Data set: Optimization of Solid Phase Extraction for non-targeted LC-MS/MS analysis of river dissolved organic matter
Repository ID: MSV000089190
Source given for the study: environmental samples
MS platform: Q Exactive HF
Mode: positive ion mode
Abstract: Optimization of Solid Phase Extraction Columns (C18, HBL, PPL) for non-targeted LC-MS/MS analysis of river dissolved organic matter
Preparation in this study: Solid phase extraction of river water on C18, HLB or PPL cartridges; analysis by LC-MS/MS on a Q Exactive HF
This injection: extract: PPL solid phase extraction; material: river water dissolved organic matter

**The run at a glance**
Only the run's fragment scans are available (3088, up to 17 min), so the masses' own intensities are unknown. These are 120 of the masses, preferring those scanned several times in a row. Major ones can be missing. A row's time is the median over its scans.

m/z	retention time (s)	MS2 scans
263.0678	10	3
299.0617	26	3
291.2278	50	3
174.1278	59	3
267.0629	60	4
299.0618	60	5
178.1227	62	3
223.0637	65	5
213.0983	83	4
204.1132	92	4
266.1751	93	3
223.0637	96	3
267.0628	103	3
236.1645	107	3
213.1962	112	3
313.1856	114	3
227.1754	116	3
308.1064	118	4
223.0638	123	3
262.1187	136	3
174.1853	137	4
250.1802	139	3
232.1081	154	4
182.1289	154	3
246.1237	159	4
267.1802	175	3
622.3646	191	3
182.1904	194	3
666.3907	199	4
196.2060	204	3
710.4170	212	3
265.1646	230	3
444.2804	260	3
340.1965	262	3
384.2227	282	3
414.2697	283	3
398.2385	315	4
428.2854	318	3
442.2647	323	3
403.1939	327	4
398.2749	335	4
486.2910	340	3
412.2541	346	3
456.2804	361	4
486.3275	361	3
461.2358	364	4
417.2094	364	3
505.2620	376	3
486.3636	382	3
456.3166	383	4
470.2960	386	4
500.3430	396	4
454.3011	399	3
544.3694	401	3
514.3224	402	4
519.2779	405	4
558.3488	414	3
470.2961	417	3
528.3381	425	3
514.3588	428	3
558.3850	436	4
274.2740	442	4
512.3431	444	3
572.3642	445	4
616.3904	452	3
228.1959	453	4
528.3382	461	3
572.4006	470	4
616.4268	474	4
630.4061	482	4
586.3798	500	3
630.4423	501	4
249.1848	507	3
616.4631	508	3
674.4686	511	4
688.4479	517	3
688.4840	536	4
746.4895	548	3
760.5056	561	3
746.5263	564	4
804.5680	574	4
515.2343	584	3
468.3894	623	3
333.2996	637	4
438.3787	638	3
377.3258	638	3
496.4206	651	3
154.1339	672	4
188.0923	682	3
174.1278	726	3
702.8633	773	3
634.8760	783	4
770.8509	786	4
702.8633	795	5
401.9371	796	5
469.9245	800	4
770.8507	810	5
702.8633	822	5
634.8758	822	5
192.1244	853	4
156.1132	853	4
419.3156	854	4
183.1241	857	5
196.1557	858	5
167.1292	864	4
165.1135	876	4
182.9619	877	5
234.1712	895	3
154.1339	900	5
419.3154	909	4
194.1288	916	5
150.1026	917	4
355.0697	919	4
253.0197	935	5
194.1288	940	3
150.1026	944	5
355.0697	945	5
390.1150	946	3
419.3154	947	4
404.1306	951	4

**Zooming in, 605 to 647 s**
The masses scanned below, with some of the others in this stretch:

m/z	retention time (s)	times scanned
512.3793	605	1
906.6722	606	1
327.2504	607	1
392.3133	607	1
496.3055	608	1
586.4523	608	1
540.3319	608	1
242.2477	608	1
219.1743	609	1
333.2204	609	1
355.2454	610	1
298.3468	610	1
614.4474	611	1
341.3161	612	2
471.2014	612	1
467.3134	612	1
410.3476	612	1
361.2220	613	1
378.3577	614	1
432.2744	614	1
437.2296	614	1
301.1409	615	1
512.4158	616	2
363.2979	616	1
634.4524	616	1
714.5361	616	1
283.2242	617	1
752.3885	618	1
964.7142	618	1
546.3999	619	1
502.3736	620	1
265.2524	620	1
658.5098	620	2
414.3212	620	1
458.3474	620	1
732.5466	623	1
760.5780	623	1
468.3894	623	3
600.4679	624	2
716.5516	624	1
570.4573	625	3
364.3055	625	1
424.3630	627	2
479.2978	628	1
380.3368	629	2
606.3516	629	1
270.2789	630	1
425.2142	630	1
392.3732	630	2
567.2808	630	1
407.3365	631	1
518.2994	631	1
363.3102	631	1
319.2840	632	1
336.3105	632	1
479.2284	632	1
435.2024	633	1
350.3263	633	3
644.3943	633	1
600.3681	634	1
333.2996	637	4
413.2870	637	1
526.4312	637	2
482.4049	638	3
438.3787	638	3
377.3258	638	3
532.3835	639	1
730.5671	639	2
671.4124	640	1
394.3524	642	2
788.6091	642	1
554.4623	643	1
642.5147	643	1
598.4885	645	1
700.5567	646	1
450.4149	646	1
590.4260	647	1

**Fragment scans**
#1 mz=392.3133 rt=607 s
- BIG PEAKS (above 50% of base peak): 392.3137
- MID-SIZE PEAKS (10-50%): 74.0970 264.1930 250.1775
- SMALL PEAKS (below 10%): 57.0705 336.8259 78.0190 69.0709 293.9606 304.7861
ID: The ion is C22H43NNaO3+. Another ion of the same compound would help confirm this.
Peak formulas, by exact mass: 392.3137 C22H43NNaO3+ precursor | 264.1930 C14H27NNaO2+ | 250.1775 C13H25NNaO2+ | 78.0190 CH4NO3+ | 74.0970 C4H12N+ | 69.0709 C5H9+ | 57.0705 C4H9+

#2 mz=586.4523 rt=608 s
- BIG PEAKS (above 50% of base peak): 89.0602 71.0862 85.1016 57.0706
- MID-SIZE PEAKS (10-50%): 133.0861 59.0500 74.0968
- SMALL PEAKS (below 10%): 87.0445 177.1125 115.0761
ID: Tentatively CCCCCCCCCCCOCCOCCOCCOCCOCCOCCOCCOCCOCCO or a related isomer (C29H60O10, [M+NH4]+). Likely class: Organooxygen compounds.
Peak formulas, by exact mass: 177.1125 C8H17O4+ | 133.0861 C6H13O3+ | 115.0761 C6H11O2+ | 89.0602 C4H9O2+ | 87.0445 C4H7O2+ | 85.1016 C6H13+ | 71.0862 C5H11+ | 59.0500 C3H7O+ | 57.0706 C4H9+

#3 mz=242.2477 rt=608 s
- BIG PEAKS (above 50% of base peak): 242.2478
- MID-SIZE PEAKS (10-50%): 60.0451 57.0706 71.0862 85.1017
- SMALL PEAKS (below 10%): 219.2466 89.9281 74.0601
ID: C15H32NO+; most likely C15H31NO as [M+H]+. No structure assigned.
Candidates for C15H31NO [M+H]+, with the chance of each: N-tridecan-2-ylacetamide, CCCCCCCCCCCC(C)NC(C)=O: 0.13 | N-tridecylacetamide, CCCCCCCCCCCCCNC(C)=O: 0.13 | 6-Acetamidotridecane, CCCCCCCC(CCCCC)NC(C)=O: 0.05 | none of these: 0.69
Peak formulas, by exact mass: 242.2478 C15H32NO+ precursor | 85.1017 C6H13+ | 74.0601 C3H8NO+ | 71.0862 C5H11+ | 60.0451 C2H6NO+ | 57.0706 C4H9+

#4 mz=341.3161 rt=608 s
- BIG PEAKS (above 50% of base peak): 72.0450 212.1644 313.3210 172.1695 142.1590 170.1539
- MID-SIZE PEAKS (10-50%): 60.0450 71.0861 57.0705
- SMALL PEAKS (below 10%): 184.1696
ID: C20H41N2O2+; most likely C20H40N2O2 as [M+H]+. No structure assigned.
Peak formulas, by exact mass: 313.3210 C19H41N2O+ loss of CO | 212.1644 C12H22NO2+ | 184.1696 C11H22NO+ | 172.1695 C10H22NO+ | 170.1539 C10H20NO+ | 142.1590 C9H20N+ | 72.0450 C3H6NO+ | 71.0861 C5H11+ | 60.0450 C2H6NO+ | 57.0705 C4H9+

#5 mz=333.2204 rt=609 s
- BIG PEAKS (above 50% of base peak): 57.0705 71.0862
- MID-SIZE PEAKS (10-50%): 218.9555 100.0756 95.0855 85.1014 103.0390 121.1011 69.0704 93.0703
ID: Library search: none. No formula scored well. Small ions: 121.1011 C9H13+, 103.0390 C4H7O3+, 100.0756 C5H10NO+, 95.0855 C7H11+, 93.0703 C7H9+, 85.1014 C6H13+, 69.0704 C5H9+.

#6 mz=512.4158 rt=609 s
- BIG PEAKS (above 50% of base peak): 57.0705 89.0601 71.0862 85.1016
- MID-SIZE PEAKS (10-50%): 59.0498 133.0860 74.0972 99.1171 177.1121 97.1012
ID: The ion is C26H58NO8+.
Peak formulas, by exact mass: 177.1121 C8H17O4+ | 133.0860 C6H13O3+ | 99.1171 C7H15+ | 97.1012 C7H13+ | 89.0601 C4H9O2+ | 85.1016 C6H13+ | 71.0862 C5H11+ | 59.0498 C3H7O+ | 57.0705 C4H9+

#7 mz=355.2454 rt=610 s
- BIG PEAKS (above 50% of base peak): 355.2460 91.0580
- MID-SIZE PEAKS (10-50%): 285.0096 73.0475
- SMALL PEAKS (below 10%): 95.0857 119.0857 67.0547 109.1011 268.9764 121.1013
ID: Reads as siloxane background ion.

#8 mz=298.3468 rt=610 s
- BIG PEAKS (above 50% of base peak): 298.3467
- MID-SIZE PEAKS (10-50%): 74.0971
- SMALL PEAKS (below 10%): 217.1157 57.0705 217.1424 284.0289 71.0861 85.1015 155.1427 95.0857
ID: The ion is C20H44N+. Likely class: Organonitrogen compounds.
Peak formulas, by exact mass: 298.3467 C20H44N+ precursor | 85.1015 C6H13+ | 74.0971 C4H12N+ | 71.0861 C5H11+ | 57.0705 C4H9+

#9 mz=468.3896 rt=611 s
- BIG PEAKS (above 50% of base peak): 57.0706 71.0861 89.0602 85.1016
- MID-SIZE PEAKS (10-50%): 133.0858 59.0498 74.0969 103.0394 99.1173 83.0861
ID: The ion is C24H54NO7+. Likely class: Organooxygen compounds.
Peak formulas, by exact mass: 103.0394 C4H7O3+ | 99.1173 C7H15+ | 85.1016 C6H13+ | 83.0861 C6H11+ | 71.0861 C5H11+ | 59.0498 C3H7O+ | 57.0706 C4H9+

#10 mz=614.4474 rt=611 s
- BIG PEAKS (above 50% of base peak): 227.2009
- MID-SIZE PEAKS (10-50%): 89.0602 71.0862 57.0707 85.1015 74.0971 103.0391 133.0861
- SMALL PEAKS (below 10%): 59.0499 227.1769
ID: Tentatively CCCCCCCCCCCC(=O)OCCOCCOCCOCCOCCOCCOCCOCCOCCO or a related isomer (C30H60O11, [M+NH4]+).
Peak formulas, by exact mass: 227.2009 C14H27O2+ | 133.0861 C6H13O3+ | 103.0391 C4H7O3+ | 89.0602 C4H9O2+ | 85.1015 C6H13+ | 71.0862 C5H11+ | 59.0499 C3H7O+ | 57.0707 C4H9+

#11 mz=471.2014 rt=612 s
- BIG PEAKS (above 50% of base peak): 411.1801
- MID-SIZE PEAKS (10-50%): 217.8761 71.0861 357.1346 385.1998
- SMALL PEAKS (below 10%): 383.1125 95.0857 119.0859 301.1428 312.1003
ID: Tentative: Physodic acid (C26H30O8, [M+H]+), CCCCCC(=O)Cc1cc(O)cc2c1C(=O)Oc1cc(O)c(C(=O)O)c(CCCCC)c1O2, or a close isomer.
Peak formulas, by exact mass: 411.1801 C24H27O6+ loss of C2H4O2 | 383.1125 C21H19O7+ loss of C5H12O | 357.1346 C20H21O6+ | 95.0857 C7H11+ | 71.0861 C5H11+

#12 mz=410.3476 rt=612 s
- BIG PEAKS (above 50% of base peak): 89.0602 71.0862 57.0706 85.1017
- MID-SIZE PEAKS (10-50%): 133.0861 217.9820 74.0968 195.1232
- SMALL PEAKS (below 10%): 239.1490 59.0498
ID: The ion is C21H48NO6+.
Peak formulas, by exact mass: 239.1490 C10H23O6+ | 195.1232 C8H19O5+ | 85.1017 C6H13+ | 71.0862 C5H11+ | 59.0498 C3H7O+ | 57.0706 C4H9+

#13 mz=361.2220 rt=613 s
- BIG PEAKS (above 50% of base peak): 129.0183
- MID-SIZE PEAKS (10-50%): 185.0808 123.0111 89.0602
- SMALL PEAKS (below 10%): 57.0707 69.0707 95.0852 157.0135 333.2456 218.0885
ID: [M+H]+ of C18H32O7, probably Tributyl citrate, CCCCOC(=O)CC(O)(CC(=O)OCCCC)C(=O)OCCCC. Likely class: Carboxylic acids and derivatives.
Candidates for C18H32O7 [M+H]+, with the chance of each: Tributyl citrate, CCCCOC(=O)CC(O)(CC(=O)OCCCC)C(=O)OCCCC: 0.79 | tris(2-methylpropyl) 2-hydroxypropane-1,2,3-tricarboxylate, CC(C)COC(=O)CC(O)(CC(=O)OCC(C)C)C(=O)OCC(C)C: 0.05 | none of these: 0.16
Peak formulas, by exact mass: 185.0808 C9H13O4+ | 157.0135 C6H5O5+ | 129.0183 C5H5O4+ | 95.0852 C7H11+ | 89.0602 C4H9O2+ | 69.0707 C5H9+ | 57.0707 C4H9+ from *CCCC

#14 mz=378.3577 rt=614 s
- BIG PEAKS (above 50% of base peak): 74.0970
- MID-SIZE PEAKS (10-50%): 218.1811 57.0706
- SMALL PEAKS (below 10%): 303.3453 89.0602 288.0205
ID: Ion formula probably C21H48NO4+.
Peak formulas, by exact mass: 57.0706 C4H9+

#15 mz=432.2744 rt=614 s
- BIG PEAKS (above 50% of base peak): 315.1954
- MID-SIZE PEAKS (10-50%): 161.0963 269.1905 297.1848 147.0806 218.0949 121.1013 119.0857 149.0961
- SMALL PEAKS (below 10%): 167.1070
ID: The ion is C25H38NO5+. Likely class: Prenol lipids.
Peak formulas, by exact mass: 315.1954 C20H27O3+ | 297.1848 C20H25O2+ | 269.1905 C19H25O+ | 218.0949 C13H14O3+• | 167.1070 C10H15O2+ | 161.0963 C11H13O+ | 149.0961 C10H13O+ | 147.0806 C10H11O+ | 121.1013 C9H13+ | 119.0857 C9H11+

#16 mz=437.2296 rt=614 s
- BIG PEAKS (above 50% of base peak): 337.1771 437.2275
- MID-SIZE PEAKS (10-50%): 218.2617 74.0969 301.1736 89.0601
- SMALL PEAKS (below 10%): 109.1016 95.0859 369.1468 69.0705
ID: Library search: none. No formula scored well. Small ions: 109.1016 C8H13+, 95.0859 C7H11+, 89.0601 C4H9O2+, 74.0969 C4H12N+.

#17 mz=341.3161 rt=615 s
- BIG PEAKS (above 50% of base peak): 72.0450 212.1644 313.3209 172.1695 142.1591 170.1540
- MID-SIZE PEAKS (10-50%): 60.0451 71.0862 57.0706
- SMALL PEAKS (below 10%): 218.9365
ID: C20H41N2O2+; most likely C20H40N2O2 as [M+H]+. No structure assigned.
Peak formulas, by exact mass: 313.3209 C19H41N2O+ loss of CO | 212.1644 C12H22NO2+ | 172.1695 C10H22NO+ | 170.1540 C10H20NO+ | 142.1591 C9H20N+ | 72.0450 C3H6NO+ | 71.0862 C5H11+ | 60.0451 C2H6NO+ | 57.0706 C4H9+

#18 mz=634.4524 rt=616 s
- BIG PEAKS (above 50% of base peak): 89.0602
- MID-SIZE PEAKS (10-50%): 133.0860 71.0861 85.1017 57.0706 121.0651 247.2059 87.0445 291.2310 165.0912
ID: The ion is C33H64NO10+.
Peak formulas, by exact mass: 247.2059 C17H27O+ | 165.0912 C10H13O2+ | 133.0860 C6H13O3+ | 121.0651 C8H9O+ | 89.0602 C4H9O2+ | 87.0445 C4H7O2+ | 85.1017 C6H13+ | 71.0861 C5H11+ | 57.0706 C4H9+

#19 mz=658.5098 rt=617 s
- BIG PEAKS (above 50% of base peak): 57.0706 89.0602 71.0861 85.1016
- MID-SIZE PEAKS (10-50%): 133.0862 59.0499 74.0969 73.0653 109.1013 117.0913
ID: The ion is C33H72NO11+.
Peak formulas, by exact mass: 133.0862 C6H13O3+ | 117.0913 C6H13O2+ | 109.1013 C8H13+ | 89.0602 C4H9O2+ | 85.1016 C6H13+ | 73.0653 C4H9O+ | 71.0861 C5H11+ | 59.0499 C3H7O+ | 57.0706 C4H9+

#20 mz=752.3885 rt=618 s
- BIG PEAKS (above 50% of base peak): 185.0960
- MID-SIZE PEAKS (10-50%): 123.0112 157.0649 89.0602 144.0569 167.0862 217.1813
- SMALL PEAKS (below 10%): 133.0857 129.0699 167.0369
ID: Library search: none. No formula scored well. Small ions: 167.0862 C13H11+, 133.0857 C6H13O3+, 129.0699 C10H9+, 89.0602 C4H9O2+. Possible markers: 89.0602 (polyethylene glycol unit).

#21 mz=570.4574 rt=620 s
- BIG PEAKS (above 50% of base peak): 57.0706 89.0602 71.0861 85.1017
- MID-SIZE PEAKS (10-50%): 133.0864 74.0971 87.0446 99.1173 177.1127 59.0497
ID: The ion is C29H64NO9+.
Peak formulas, by exact mass: 177.1127 C8H17O4+ | 133.0864 C6H13O3+ | 99.1173 C7H15+ | 89.0602 C4H9O2+ | 87.0446 C4H7O2+ | 85.1017 C6H13+ | 71.0861 C5H11+ | 59.0497 C3H7O+ | 57.0706 C4H9+

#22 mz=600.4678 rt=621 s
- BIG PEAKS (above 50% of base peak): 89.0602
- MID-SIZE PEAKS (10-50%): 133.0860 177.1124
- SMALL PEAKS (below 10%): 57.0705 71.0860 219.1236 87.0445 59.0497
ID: Tentative: Polidocanol (C30H62O10, [M+NH4]+), CCCCCCCCCCCCOCCOCCOCCOCCOCCOCCOCCOCCOCCO, or a close isomer. The spectrum does not place double bonds or branches.
Peak formulas, by exact mass: 177.1124 C8H17O4+ | 133.0860 C6H13O3+ | 89.0602 C4H9O2+ | 71.0860 C5H11+ | 57.0705 C4H9+

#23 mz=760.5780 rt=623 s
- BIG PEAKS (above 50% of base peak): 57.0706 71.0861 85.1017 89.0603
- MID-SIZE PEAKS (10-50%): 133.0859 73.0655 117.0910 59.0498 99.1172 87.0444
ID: C38H82NO13+; most likely C38H78O13 as [M+NH4]+. No structure assigned.
Candidates for C38H78O13 [M+NH4]+, with the chance of each: CCCCCCCCCCOCC(C)OCC(C)OCC(C)OCC(C)OCCOCCOCCOCCOCCOCCOCCOCCO (in silico): 0.21 | none of these: 0.79
Peak formulas, by exact mass: 133.0859 C6H13O3+ | 117.0910 C6H13O2+ | 99.1172 C7H15+ | 89.0603 C4H9O2+ | 87.0444 C4H7O2+ | 85.1017 C6H13+ | 73.0655 C4H9O+ | 71.0861 C5H11+ | 59.0498 C3H7O+ | 57.0706 C4H9+

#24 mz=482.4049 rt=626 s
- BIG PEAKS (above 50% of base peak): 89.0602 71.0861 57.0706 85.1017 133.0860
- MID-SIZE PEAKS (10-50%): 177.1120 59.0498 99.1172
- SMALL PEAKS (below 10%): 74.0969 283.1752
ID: C25H56NO7+; most likely C25H52O7 as [M+NH4]+. No structure assigned.
Candidates for C25H52O7 [M+NH4]+, with the chance of each: CCCCCCCCCCOCC(C)OCC(C)OCC(C)OCCOCCOCCO (in silico): 0.21 | CCCCCCCCCCCCCOCCOCCOCCOCCOCCOCCO: 0.03 | none of these: 0.76
Peak formulas, by exact mass: 283.1752 C12H27O7+ | 99.1172 C7H15+ | 85.1017 C6H13+ | 71.0861 C5H11+ | 59.0498 C3H7O+ | 57.0706 C4H9+

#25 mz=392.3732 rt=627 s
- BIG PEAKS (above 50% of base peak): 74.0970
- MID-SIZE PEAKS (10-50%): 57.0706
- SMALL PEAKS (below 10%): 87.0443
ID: Ion formula probably C22H50NO4+.
Peak formulas, by exact mass: 87.0443 C4H7O2+ | 57.0706 C4H9+

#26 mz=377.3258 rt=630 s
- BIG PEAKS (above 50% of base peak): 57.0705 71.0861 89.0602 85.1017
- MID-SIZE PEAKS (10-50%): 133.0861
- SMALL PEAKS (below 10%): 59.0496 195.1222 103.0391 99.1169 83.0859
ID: Tentatively 2-[2-[2-(2-tridecoxyethoxy)ethoxy]ethoxy]ethanol, CCCCCCCCCCCCCOCCOCCOCCOCCO or a related isomer (C21H44O5, [M+H]+).
Peak formulas, by exact mass: 195.1222 C8H19O5+ | 103.0391 C4H7O3+ | 99.1169 C7H15+ | 85.1017 C6H13+ | 83.0859 C6H11+ | 71.0861 C5H11+ | 59.0496 C3H7O+ | 57.0705 C4H9+

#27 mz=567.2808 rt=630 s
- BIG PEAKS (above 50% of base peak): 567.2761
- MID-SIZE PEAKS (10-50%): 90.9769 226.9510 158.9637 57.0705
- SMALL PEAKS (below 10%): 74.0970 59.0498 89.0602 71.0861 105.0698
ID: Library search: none. No formula scored well. Small ions: 105.0698 C8H9+, 89.0602 C4H9O2+. Possible markers: 89.0602 (polyethylene glycol unit).

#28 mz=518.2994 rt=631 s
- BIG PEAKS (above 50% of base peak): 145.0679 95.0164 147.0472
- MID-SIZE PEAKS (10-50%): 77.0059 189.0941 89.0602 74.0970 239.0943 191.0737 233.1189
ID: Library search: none. No formula scored well. Small ions: 89.0602 C4H9O2+, 74.0970 C4H12N+.

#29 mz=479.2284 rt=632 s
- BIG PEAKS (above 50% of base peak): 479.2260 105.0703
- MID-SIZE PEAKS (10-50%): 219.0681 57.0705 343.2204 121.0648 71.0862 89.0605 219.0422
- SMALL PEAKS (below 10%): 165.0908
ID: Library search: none. No formula scored well. Small ions: 121.0648 C8H9O+, 105.0703 C8H9+.

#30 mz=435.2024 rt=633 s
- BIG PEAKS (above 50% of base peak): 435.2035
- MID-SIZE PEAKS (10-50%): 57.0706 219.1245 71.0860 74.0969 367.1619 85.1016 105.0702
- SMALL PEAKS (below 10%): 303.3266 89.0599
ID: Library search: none. No formula scored well. Small ions: 105.0702 C8H9+, 89.0599 C4H9O2+, 85.1016 C6H13+, 74.0969 C4H12N+, 71.0860 C5H11+. Possible markers: 89.0599 (polyethylene glycol unit).

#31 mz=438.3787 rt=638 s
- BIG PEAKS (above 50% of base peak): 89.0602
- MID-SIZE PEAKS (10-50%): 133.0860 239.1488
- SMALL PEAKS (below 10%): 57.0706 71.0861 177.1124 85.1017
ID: C23H52NO6+; most likely C23H48O6 as [M+NH4]+. No structure assigned. Likely class: Organooxygen compounds.
Candidates for C23H48O6 [M+NH4]+, with the chance of each: 2-[2-[2-[2-(2-tridecoxyethoxy)ethoxy]ethoxy]ethoxy]ethanol, CCCCCCCCCCCCCOCCOCCOCCOCCOCCO: 0.28 | none of these: 0.72
Peak formulas, by exact mass: 239.1488 C10H23O6+ | 85.1017 C6H13+ | 71.0861 C5H11+ | 57.0706 C4H9+

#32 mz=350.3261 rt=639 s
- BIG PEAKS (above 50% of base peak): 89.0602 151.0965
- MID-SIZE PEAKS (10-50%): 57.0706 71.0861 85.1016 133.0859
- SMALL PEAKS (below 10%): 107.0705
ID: Tentatively 2-[2-(2-tridecoxyethoxy)ethoxy]ethanol, CCCCCCCCCCCCCOCCOCCOCCO or a related isomer (C19H40O4, [M+NH4]+). Likely class: Organooxygen compounds.
Peak formulas, by exact mass: 151.0965 C6H15O4+ | 107.0705 C4H11O3+ | 85.1016 C6H13+ | 71.0861 C5H11+ | 57.0706 C4H9+

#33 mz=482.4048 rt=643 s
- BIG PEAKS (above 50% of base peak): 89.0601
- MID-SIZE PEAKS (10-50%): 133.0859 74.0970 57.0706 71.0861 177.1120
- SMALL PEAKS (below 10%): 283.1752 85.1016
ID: The ion is C25H56NO7+.
Peak formulas, by exact mass: 283.1752 C12H27O7+ | 85.1016 C6H13+ | 71.0861 C5H11+ | 57.0706 C4H9+

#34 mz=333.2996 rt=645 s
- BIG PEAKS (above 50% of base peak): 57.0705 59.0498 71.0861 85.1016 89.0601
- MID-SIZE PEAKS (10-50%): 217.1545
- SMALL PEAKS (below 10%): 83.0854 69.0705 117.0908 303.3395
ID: Elutes with scan 32, and together they fit one molecule, C19H40O4, as [M+NH4]+ there and [M+H]+ here. So this ion is probably C19H41O4+.
Peak formulas, by exact mass: 117.0908 C6H13O2+ | 85.1016 C6H13+ | 83.0854 C6H11+ | 71.0861 C5H11+ | 69.0705 C5H9+ | 59.0498 C3H7O+ | 57.0705 C4H9+

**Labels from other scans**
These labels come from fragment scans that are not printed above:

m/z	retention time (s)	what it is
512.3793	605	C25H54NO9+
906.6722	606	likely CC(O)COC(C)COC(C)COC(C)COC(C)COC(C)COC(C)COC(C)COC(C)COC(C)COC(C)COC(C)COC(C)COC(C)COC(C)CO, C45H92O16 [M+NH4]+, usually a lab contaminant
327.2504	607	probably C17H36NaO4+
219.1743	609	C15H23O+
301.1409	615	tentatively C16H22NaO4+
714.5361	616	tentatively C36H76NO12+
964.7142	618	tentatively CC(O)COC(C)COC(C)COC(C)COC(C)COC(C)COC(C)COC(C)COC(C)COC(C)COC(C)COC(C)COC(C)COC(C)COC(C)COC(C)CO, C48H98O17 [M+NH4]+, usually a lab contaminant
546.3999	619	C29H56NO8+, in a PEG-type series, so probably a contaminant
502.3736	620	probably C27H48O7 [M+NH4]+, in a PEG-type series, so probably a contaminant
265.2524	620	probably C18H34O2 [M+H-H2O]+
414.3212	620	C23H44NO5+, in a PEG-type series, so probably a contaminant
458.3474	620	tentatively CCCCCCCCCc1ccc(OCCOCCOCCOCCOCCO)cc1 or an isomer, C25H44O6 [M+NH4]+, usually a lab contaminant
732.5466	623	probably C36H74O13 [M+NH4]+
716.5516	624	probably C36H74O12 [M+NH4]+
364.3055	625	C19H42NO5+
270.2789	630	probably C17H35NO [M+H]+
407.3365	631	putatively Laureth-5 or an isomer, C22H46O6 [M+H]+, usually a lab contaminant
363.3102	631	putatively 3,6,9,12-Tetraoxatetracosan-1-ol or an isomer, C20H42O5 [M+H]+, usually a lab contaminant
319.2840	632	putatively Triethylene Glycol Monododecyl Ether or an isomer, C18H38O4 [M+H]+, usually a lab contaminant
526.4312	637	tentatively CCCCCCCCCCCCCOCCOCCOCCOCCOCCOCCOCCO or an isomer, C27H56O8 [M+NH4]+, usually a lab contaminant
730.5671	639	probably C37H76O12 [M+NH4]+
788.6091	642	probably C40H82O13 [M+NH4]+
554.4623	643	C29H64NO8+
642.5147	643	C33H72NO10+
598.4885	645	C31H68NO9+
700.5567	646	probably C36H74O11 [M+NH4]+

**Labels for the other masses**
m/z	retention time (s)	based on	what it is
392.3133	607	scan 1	probably C22H43NNaO3+
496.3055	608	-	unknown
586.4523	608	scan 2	tentatively CCCCCCCCCCCOCCOCCOCCOCCOCCOCCOCCOCCOCCO or an isomer, C29H60O10 [M+NH4]+, usually a lab contaminant
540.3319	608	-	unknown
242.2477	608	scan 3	probably C15H31NO [M+H]+
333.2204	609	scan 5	unknown
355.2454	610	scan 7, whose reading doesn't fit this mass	unknown
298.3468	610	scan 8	C20H44N+
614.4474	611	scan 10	tentatively CCCCCCCCCCCC(=O)OCCOCCOCCOCCOCCOCCOCCOCCOCCO or an isomer, C30H60O11 [M+NH4]+, usually a lab contaminant
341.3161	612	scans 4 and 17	probably C20H40N2O2 [M+H]+
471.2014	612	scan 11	tentatively Physodic acid or an isomer, C26H30O8 [M+H]+
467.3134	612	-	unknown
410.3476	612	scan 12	C21H48NO6+
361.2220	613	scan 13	likely Tributyl citrate, C18H32O7 [M+H]+, usually a lab contaminant
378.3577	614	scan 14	tentatively C21H48NO4+
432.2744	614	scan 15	C25H38NO5+
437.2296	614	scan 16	unknown
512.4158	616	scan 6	C26H58NO8+, in a PEG-type series, so probably a contaminant
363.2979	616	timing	probably [M+Na]+ of the molecule that gives 341.3161 (C20H40N2O2)
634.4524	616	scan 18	C33H64NO10+, in a PEG-type series, so probably a contaminant
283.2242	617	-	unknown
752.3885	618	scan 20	unknown
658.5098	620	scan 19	C33H72NO11+
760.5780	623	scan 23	probably C38H78O13 [M+NH4]+
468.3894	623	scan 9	C24H54NO7+, in a PEG-type series, so probably a contaminant
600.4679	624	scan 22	tentatively Polidocanol or an isomer, C30H62O10 [M+NH4]+, usually a lab contaminant
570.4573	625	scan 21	C29H64NO9+, in a PEG-type series, so probably a contaminant
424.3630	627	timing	probably [M+NH4]+ of the molecule that gives 407.3365 (putatively Laureth-5 or an isomer), usually a lab contaminant
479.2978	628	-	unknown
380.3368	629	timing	probably [M+NH4]+ of the molecule that gives 363.3102 (putatively 3,6,9,12-Tetraoxatetracosan-1-ol or an isomer), usually a lab contaminant
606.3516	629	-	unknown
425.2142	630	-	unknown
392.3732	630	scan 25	tentatively C22H50NO4+
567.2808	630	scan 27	unknown
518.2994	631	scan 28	unknown
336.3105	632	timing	probably [M+NH4]+ of the molecule that gives 319.2840 (putatively Triethylene Glycol Monododecyl Ether or an isomer), usually a lab contaminant
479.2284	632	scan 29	unknown
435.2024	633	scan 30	unknown
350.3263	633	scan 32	tentatively 2-[2-(2-tridecoxyethoxy)ethoxy]ethanol or an isomer, C19H40O4 [M+NH4]+, usually a lab contaminant
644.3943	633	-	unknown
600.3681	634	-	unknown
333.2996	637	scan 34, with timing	probably [M+H]+ of the molecule that gives 350.3263 (tentatively 2-[2-(2-tridecoxyethoxy)ethoxy]ethanol or an isomer), usually a lab contaminant
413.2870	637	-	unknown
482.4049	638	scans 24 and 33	probably C25H52O7 [M+NH4]+, in a PEG-type series, so probably a contaminant
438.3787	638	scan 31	probably C23H48O6 [M+NH4]+, in a PEG-type series, so probably a contaminant
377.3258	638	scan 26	tentatively 2-[2-[2-(2-tridecoxyethoxy)ethoxy]ethoxy]ethanol or an isomer, C21H44O5 [M+H]+, usually a lab contaminant
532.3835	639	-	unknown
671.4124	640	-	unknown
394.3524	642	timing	probably [M+NH4]+ of the molecule that gives 377.3258 (C21H44O5), usually a lab contaminant
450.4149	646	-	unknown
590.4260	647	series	probably a PEG-type polymer or detergent, in a series 44.026 Da apart in neutral mass

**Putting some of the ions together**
- At 612 s, 2 masses probably come from one molecule, C20H40N2O2: 341.3161 [M+H]+ and 363.2979 [M+Na]+.
- At 631 s, 2 masses probably come from one molecule, putatively Laureth-5 or an isomer (C22H46O6), usually a lab contaminant: 407.3365 [M+H]+ and 424.3630 [M+NH4]+.
- At 631 s, 2 masses probably come from one molecule, putatively 3,6,9,12-Tetraoxatetracosan-1-ol or an isomer (C20H42O5), usually a lab contaminant: 363.3102 [M+H]+ and 380.3368 [M+NH4]+.
- At 632 s, 2 masses probably come from one molecule, putatively Triethylene Glycol Monododecyl Ether or an isomer (C18H38O4), usually a lab contaminant: 319.2840 [M+H]+ and 336.3105 [M+NH4]+.
- At 633 s, 2 masses probably come from one molecule, tentatively 2-[2-(2-tridecoxyethoxy)ethoxy]ethanol or an isomer (C19H40O4), usually a lab contaminant: 350.3263 [M+NH4]+ and 333.2996 [M+H]+.
- At 638 s, 2 masses probably come from one molecule, tentatively 2-[2-[2-(2-tridecoxyethoxy)ethoxy]ethoxy]ethanol or an isomer (C21H44O5), usually a lab contaminant: 377.3258 [M+H]+ and 394.3524 [M+NH4]+.